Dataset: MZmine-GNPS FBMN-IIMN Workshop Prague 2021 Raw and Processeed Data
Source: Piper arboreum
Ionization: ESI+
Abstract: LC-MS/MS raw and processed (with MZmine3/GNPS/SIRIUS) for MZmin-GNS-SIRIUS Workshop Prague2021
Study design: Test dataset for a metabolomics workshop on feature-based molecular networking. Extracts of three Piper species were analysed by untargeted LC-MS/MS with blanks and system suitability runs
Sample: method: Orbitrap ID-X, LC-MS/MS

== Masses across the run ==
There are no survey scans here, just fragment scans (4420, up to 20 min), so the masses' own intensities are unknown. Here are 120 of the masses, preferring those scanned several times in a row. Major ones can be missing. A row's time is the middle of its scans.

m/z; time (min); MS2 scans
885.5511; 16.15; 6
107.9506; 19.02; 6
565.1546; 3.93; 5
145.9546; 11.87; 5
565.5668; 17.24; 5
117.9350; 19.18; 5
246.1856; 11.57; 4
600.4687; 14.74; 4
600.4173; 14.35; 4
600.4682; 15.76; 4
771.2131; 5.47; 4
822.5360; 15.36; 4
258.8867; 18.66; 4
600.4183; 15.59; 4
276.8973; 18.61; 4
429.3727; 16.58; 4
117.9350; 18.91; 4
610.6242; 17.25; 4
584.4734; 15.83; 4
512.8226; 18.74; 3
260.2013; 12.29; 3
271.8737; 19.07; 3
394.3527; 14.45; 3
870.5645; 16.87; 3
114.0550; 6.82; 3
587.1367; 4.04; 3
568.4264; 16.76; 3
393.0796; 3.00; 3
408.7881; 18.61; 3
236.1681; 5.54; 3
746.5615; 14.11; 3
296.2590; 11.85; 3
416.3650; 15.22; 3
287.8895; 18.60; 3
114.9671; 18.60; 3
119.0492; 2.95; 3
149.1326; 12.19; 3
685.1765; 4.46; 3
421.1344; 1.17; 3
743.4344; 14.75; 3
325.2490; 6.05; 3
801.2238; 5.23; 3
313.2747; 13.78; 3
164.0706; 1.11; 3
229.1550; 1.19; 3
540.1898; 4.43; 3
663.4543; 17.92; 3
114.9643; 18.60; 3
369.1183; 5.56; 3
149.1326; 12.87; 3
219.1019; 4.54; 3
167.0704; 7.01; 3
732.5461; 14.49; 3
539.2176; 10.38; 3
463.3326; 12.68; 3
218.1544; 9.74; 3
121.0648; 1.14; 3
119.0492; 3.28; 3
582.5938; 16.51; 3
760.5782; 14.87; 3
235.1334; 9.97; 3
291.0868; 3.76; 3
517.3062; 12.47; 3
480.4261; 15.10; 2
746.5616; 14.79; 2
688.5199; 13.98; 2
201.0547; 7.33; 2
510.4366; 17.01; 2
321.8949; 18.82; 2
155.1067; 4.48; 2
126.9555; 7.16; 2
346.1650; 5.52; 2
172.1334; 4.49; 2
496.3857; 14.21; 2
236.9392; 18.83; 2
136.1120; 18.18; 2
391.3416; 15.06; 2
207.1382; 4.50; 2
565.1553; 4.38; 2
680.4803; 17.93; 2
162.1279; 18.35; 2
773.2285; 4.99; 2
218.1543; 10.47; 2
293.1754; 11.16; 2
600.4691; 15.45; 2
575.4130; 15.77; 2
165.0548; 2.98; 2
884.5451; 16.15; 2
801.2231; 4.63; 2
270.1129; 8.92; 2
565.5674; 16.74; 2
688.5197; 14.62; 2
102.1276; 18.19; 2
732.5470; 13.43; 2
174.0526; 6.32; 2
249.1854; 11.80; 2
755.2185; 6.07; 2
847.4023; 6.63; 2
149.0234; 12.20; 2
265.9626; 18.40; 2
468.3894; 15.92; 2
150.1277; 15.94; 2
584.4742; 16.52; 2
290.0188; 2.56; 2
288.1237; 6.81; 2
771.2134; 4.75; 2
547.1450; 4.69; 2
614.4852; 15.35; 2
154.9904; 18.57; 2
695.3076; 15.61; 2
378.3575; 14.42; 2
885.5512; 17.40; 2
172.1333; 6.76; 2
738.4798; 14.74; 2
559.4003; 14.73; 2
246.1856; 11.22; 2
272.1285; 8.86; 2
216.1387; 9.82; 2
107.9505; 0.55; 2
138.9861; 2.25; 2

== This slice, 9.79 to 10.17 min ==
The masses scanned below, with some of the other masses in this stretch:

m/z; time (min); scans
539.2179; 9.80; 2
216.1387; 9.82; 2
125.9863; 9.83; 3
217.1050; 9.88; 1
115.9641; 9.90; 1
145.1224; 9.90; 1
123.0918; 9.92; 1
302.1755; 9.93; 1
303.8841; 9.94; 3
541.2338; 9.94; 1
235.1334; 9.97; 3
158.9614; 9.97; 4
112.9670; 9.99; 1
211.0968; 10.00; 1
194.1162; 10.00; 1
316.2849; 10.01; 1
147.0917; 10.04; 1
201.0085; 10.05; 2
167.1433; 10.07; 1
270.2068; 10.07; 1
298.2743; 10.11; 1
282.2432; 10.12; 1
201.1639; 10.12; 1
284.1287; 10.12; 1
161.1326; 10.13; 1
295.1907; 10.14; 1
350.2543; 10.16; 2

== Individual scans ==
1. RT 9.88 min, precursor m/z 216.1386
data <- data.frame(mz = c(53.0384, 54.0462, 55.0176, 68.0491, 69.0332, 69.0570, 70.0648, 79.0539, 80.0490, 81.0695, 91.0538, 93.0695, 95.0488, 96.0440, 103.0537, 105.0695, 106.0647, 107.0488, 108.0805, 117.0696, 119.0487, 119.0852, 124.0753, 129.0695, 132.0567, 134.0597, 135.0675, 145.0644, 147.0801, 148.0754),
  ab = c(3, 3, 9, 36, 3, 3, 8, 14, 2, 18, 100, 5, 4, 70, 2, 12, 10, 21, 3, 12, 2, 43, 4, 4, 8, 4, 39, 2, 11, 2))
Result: Likely formula C14H17NO ([M+H]+, ion C14H18NO+). (p = 0.95).
Possible structures for C14H17NO [M+H]+ (probability):
  CC=CC=CC=CC=CC(=O)N1C=CCC1 (in silico): 14%
  other: 86%
Assigned peaks:
  55.0176: C3H3O+
  68.0491: C4H6N+
  70.0648: C4H8N+
  79.0539: C6H7+
  81.0695: C6H9+
  91.0538: C7H7+
  93.0695: C7H9+
  95.0488: C6H7O+
  96.0440: C5H6NO+
  105.0695: C8H9+
  106.0647: C7H8N+
  107.0488: C7H7O+
  117.0696: C9H9+ loss of C5H9NO
  119.0852: C9H11+ loss of C5H7NO
  124.0753: C7H10NO+ loss of C7H8
  135.0675: C8H9NO+•
  147.0801: C10H11O+ loss of C4H7N

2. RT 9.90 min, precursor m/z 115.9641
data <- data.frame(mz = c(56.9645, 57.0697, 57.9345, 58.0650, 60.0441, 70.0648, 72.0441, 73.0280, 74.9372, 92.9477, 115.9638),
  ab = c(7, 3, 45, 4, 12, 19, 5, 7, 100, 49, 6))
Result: Probably not a sample metabolite as such: nickel adduct ion, NiC2H4NO+. (p = 0.86)

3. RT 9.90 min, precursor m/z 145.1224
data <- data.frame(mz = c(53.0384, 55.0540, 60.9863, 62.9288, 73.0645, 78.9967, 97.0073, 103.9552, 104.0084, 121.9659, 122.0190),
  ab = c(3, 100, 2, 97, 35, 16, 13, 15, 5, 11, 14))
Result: The ion is C8H17O2+. Much of the strong signal is not assigned to this ion.

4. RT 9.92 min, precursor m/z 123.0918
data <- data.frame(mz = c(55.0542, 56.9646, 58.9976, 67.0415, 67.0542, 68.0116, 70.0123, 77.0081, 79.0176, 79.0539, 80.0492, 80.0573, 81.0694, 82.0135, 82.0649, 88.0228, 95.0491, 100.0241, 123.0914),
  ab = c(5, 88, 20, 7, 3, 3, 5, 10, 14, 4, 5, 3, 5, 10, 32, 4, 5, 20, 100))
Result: Small ions: 82.0649 C5H8N+, 81.0694 C6H9+, 80.0492 C5H6N+, 55.0542 C4H7+. No confident formula. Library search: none.

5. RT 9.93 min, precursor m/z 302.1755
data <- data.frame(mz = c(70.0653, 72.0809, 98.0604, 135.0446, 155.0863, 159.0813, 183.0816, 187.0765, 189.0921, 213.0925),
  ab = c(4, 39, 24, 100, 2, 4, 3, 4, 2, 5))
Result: Likely formula C18H23NO3 ([M+H]+, ion C18H24NO3+). (p = 0.92). Class: Benzodioxoles. This scan alone may not settle the call.
Possible structures for C18H23NO3 [M+H]+ (probability):
  N-isobutyl-7-(3,4-methylenedioxyphenyl)-hepta-2,4-dienamide, CC(C)CNC(=O)C=CC=CCCc1ccc2c(c1)OCO2: 45%
  other: 55%
Assigned peaks:
  72.0809: C4H10N+
  98.0604: C5H8NO+
  135.0446: C8H7O2+

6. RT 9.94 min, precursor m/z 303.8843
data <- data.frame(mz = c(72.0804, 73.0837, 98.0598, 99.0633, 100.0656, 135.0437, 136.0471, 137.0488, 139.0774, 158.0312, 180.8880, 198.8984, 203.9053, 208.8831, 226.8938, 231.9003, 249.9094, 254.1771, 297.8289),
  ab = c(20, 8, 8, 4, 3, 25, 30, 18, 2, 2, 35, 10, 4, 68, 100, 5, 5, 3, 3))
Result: Likely inorganic or metal-containing ion. This scan alone may not settle the call. (p = 0.78)

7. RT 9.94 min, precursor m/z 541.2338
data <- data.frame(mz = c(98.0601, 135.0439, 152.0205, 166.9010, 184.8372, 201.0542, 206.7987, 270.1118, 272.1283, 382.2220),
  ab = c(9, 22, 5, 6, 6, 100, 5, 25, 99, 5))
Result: Likely formula C32H32N2O6 ([M+H]+, ion C32H33N2O6+). (p = 0.94). Class: Benzodioxoles.
Assigned peaks:
  98.0601: C5H8NO+
  135.0439: C8H7O2+
  201.0542: C12H9O3+
  270.1118: C16H16NO3+
  272.1283: C16H18NO3+

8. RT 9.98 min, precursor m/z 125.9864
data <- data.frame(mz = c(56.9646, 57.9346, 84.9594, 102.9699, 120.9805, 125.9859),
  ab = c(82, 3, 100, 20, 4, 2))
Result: Probably not a sample metabolite as such: calcium adduct ion, CaC3H4NO2+. (p = 0.65)

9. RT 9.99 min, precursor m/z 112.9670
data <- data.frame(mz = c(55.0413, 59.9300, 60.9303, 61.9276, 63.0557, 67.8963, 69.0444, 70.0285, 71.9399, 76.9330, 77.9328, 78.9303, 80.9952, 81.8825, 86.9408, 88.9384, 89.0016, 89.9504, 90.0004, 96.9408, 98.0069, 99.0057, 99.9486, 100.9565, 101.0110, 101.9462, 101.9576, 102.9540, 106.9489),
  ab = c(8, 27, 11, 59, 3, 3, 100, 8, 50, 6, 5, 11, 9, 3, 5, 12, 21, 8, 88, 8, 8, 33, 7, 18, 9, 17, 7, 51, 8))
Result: Likely inorganic or metal-containing ion. (p = 0.80)

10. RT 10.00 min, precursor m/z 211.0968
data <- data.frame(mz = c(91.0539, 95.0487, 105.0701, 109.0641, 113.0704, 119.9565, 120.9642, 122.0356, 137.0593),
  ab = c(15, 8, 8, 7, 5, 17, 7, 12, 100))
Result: The ion is C11H15O4+. Possibly formed in the source. (p = 1.00).
Assigned peaks:
  91.0539: C7H7+
  95.0487: C6H7O+
  105.0701: C8H9+
  109.0641: C7H9O+
  122.0356: C7H6O2+•
  137.0593: C8H9O2+ loss of C3H6O2

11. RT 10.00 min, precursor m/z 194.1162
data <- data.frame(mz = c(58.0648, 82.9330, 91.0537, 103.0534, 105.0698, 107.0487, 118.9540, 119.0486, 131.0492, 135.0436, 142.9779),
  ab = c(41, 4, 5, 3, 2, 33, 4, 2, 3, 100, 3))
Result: Likely formula C11H15NO2 ([M+H]+, ion C11H16NO2+). (p = 0.86).
Possible structures for C11H15NO2 [M+H]+ (probability):
  Butyl 4-aminobenzoate, CCCCOC(=O)c1ccc(N)cc1: 28%
  pentyl pyridine-4-carboxylate, CCCCCOC(=O)c1ccncc1: 5%
  other: 67%
Assigned peaks:
  58.0648: C3H8N+
  91.0537: C7H7+
  107.0487: C7H7O+ loss of C4H9NO
  135.0436: C8H7O2+ loss of C3H9N

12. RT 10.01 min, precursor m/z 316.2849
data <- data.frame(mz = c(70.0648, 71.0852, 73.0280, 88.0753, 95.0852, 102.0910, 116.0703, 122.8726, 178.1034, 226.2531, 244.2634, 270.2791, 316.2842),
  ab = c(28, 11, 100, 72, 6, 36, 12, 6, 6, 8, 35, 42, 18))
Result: The ion is C18H38NO3+. (p = 0.99).
Assigned peaks:
  70.0648: C4H8N+
  71.0852: C5H11+
  73.0280: C3H5O2+
  88.0753: C4H10NO+
  95.0852: C7H11+
  102.0910: C5H12NO+
  116.0703: C5H10NO2+
  226.2531: C15H32N+ loss of C3H6O3
  244.2634: C15H34NO+ loss of C3H4O2
  270.2791: C17H36NO+ loss of CH2O2
  316.2842: C18H38NO3+ (precursor)

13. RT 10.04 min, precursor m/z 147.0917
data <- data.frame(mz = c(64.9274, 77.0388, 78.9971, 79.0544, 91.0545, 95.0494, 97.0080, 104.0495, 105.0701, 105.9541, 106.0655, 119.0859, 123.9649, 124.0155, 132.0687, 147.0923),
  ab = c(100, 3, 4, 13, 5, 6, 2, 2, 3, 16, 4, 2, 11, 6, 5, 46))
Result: The ion is C9H11N2+. This scan alone may not settle the call. Much of the strong signal is not assigned to this ion.

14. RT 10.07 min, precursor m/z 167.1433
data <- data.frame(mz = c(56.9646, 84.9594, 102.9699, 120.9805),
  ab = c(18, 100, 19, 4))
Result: Best ion formula, uncertain: C11H19O+. This ion alone may not settle the call. Much of the strong signal is not assigned to this ion.

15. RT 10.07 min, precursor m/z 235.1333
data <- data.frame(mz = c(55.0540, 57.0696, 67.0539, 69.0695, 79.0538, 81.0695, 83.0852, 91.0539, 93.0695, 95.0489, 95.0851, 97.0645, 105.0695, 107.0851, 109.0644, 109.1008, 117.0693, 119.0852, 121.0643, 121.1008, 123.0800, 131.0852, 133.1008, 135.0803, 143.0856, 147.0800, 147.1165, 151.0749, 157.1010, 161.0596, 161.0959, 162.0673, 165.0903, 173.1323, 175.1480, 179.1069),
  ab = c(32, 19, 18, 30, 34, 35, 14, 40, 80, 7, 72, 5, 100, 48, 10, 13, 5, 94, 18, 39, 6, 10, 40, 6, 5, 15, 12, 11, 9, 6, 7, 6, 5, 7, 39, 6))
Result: Likely formula C14H18O3 ([M+H]+, ion C14H19O3+). (p = 0.75).
Assigned peaks:
  55.0540: C4H7+
  57.0696: C4H9+
  67.0539: C5H7+
  69.0695: C5H9+
  79.0538: C6H7+
  81.0695: C6H9+
  83.0852: C6H11+
  91.0539: C7H7+
  93.0695: C7H9+
  95.0489: C6H7O+
  95.0851: C7H11+
  97.0645: C6H9O+
  105.0695: C8H9+
  107.0851: C8H11+
  109.0644: C7H9O+
  109.1008: C8H13+
  117.0693: C9H9+
  119.0852: C9H11+
  121.0643: C8H9O+
  121.1008: C9H13+
  123.0800: C8H11O+
  131.0852: C10H11+
  133.1008: C10H13+
  135.0803: C9H11O+
  143.0856: C11H11+ loss of C3H8O3
  147.0800: C10H11O+ loss of C4H8O2
  147.1165: C11H15+ loss of C3H4O3
  151.0749: C9H11O2+ loss of C5H8O
  157.1010: C12H13+ loss of C2H6O3
  161.0596: C10H9O2+ loss of C4H10O
  161.0959: C11H13O+ loss of C3H6O2
  165.0903: C10H13O2+ loss of C4H6O
  173.1323: C13H17+ loss of CH2O3
  179.1069: C11H15O2+ loss of C3H4O

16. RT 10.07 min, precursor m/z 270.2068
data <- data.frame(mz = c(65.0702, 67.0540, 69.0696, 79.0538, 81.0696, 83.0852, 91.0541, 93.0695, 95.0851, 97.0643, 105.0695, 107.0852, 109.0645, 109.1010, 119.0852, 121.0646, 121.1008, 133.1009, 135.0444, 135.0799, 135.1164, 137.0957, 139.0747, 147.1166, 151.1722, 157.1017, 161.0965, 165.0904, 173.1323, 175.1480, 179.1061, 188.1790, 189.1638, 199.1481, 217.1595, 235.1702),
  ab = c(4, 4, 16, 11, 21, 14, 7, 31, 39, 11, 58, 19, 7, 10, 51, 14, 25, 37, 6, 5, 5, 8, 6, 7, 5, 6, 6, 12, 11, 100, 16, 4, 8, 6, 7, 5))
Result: Likely formula C15H24O3 ([M+NH4]+, ion C15H28NO3+). (p = 0.96).
Assigned peaks:
  67.0540: C5H7+
  69.0696: C5H9+
  79.0538: C6H7+
  81.0696: C6H9+
  83.0852: C6H11+
  91.0541: C7H7+
  93.0695: C7H9+
  95.0851: C7H11+
  97.0643: C6H9O+
  105.0695: C8H9+
  107.0852: C8H11+
  109.0645: C7H9O+
  109.1010: C8H13+
  119.0852: C9H11+
  121.0646: C8H9O+
  121.1008: C9H13+
  133.1009: C10H13+
  135.0444: C8H7O2+
  135.0799: C9H11O+
  135.1164: C10H15+
  137.0957: C9H13O+
  139.0747: C8H11O2+
  147.1166: C11H15+
  157.1017: C12H13+
  173.1323: C13H17+
  175.1480: C13H19+
  189.1638: C14H21+
  199.1481: C15H19+

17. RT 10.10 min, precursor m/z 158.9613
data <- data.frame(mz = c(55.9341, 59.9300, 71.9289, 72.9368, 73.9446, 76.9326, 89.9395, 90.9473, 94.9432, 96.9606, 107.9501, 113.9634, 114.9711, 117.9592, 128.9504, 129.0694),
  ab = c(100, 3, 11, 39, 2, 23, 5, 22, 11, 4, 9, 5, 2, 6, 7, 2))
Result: Likely salt cluster ion. (p = 0.80)

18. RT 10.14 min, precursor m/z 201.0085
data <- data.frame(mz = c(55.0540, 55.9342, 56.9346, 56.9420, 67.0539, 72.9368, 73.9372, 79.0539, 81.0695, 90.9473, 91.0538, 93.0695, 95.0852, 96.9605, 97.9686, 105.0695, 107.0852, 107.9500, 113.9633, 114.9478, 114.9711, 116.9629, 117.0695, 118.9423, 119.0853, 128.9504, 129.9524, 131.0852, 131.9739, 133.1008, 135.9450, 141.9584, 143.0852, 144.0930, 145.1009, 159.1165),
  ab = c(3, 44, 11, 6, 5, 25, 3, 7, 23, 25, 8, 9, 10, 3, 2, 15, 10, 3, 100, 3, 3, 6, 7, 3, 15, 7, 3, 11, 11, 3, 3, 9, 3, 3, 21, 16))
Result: Probably not a sample metabolite as such: iron adduct ion, FeC6H11NO3+. (p = 0.91)

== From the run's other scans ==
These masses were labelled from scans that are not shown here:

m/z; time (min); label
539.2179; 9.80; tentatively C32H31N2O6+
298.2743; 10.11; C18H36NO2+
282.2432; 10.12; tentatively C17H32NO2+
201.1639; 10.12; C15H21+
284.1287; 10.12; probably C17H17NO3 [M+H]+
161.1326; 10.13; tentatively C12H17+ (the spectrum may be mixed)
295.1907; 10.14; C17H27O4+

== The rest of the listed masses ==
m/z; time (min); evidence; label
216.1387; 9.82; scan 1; probably C14H17NO [M+H]+
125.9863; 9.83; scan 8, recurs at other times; probably a calcium adduct ion (perhaps background, or a peak's tail)
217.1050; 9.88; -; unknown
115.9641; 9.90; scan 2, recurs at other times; probably a nickel adduct ion (perhaps background, or a peak's tail)
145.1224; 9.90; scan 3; probably C8H17O2+ (the spectrum may be mixed)
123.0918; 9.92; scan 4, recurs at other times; unknown (perhaps background, or a peak's tail)
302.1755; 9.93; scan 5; probably C18H23NO3 [M+H]+
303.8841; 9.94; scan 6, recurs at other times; probably an inorganic or metal-containing ion (perhaps background, or a peak's tail)
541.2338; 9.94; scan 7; probably C32H32N2O6 [M+H]+
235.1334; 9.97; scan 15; probably C14H18O3 [M+H]+
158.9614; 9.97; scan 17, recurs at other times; probably a salt cluster ion (perhaps background, or a peak's tail)
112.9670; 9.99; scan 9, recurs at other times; probably an inorganic or metal-containing ion (perhaps background, or a peak's tail)
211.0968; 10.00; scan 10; C11H15O4+
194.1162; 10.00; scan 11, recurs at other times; probably C11H15NO2 [M+H]+ (perhaps background, or a peak's tail)
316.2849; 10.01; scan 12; C18H38NO3+
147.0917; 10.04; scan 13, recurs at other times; probably C9H11N2+ (the spectrum may be mixed) (perhaps background, or a peak's tail)
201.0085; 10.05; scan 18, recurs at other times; probably an iron adduct ion (perhaps background, or a peak's tail)
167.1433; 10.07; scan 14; tentatively C11H19O+ (the spectrum may be mixed)
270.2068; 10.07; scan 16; probably C15H24O3 [M+NH4]+
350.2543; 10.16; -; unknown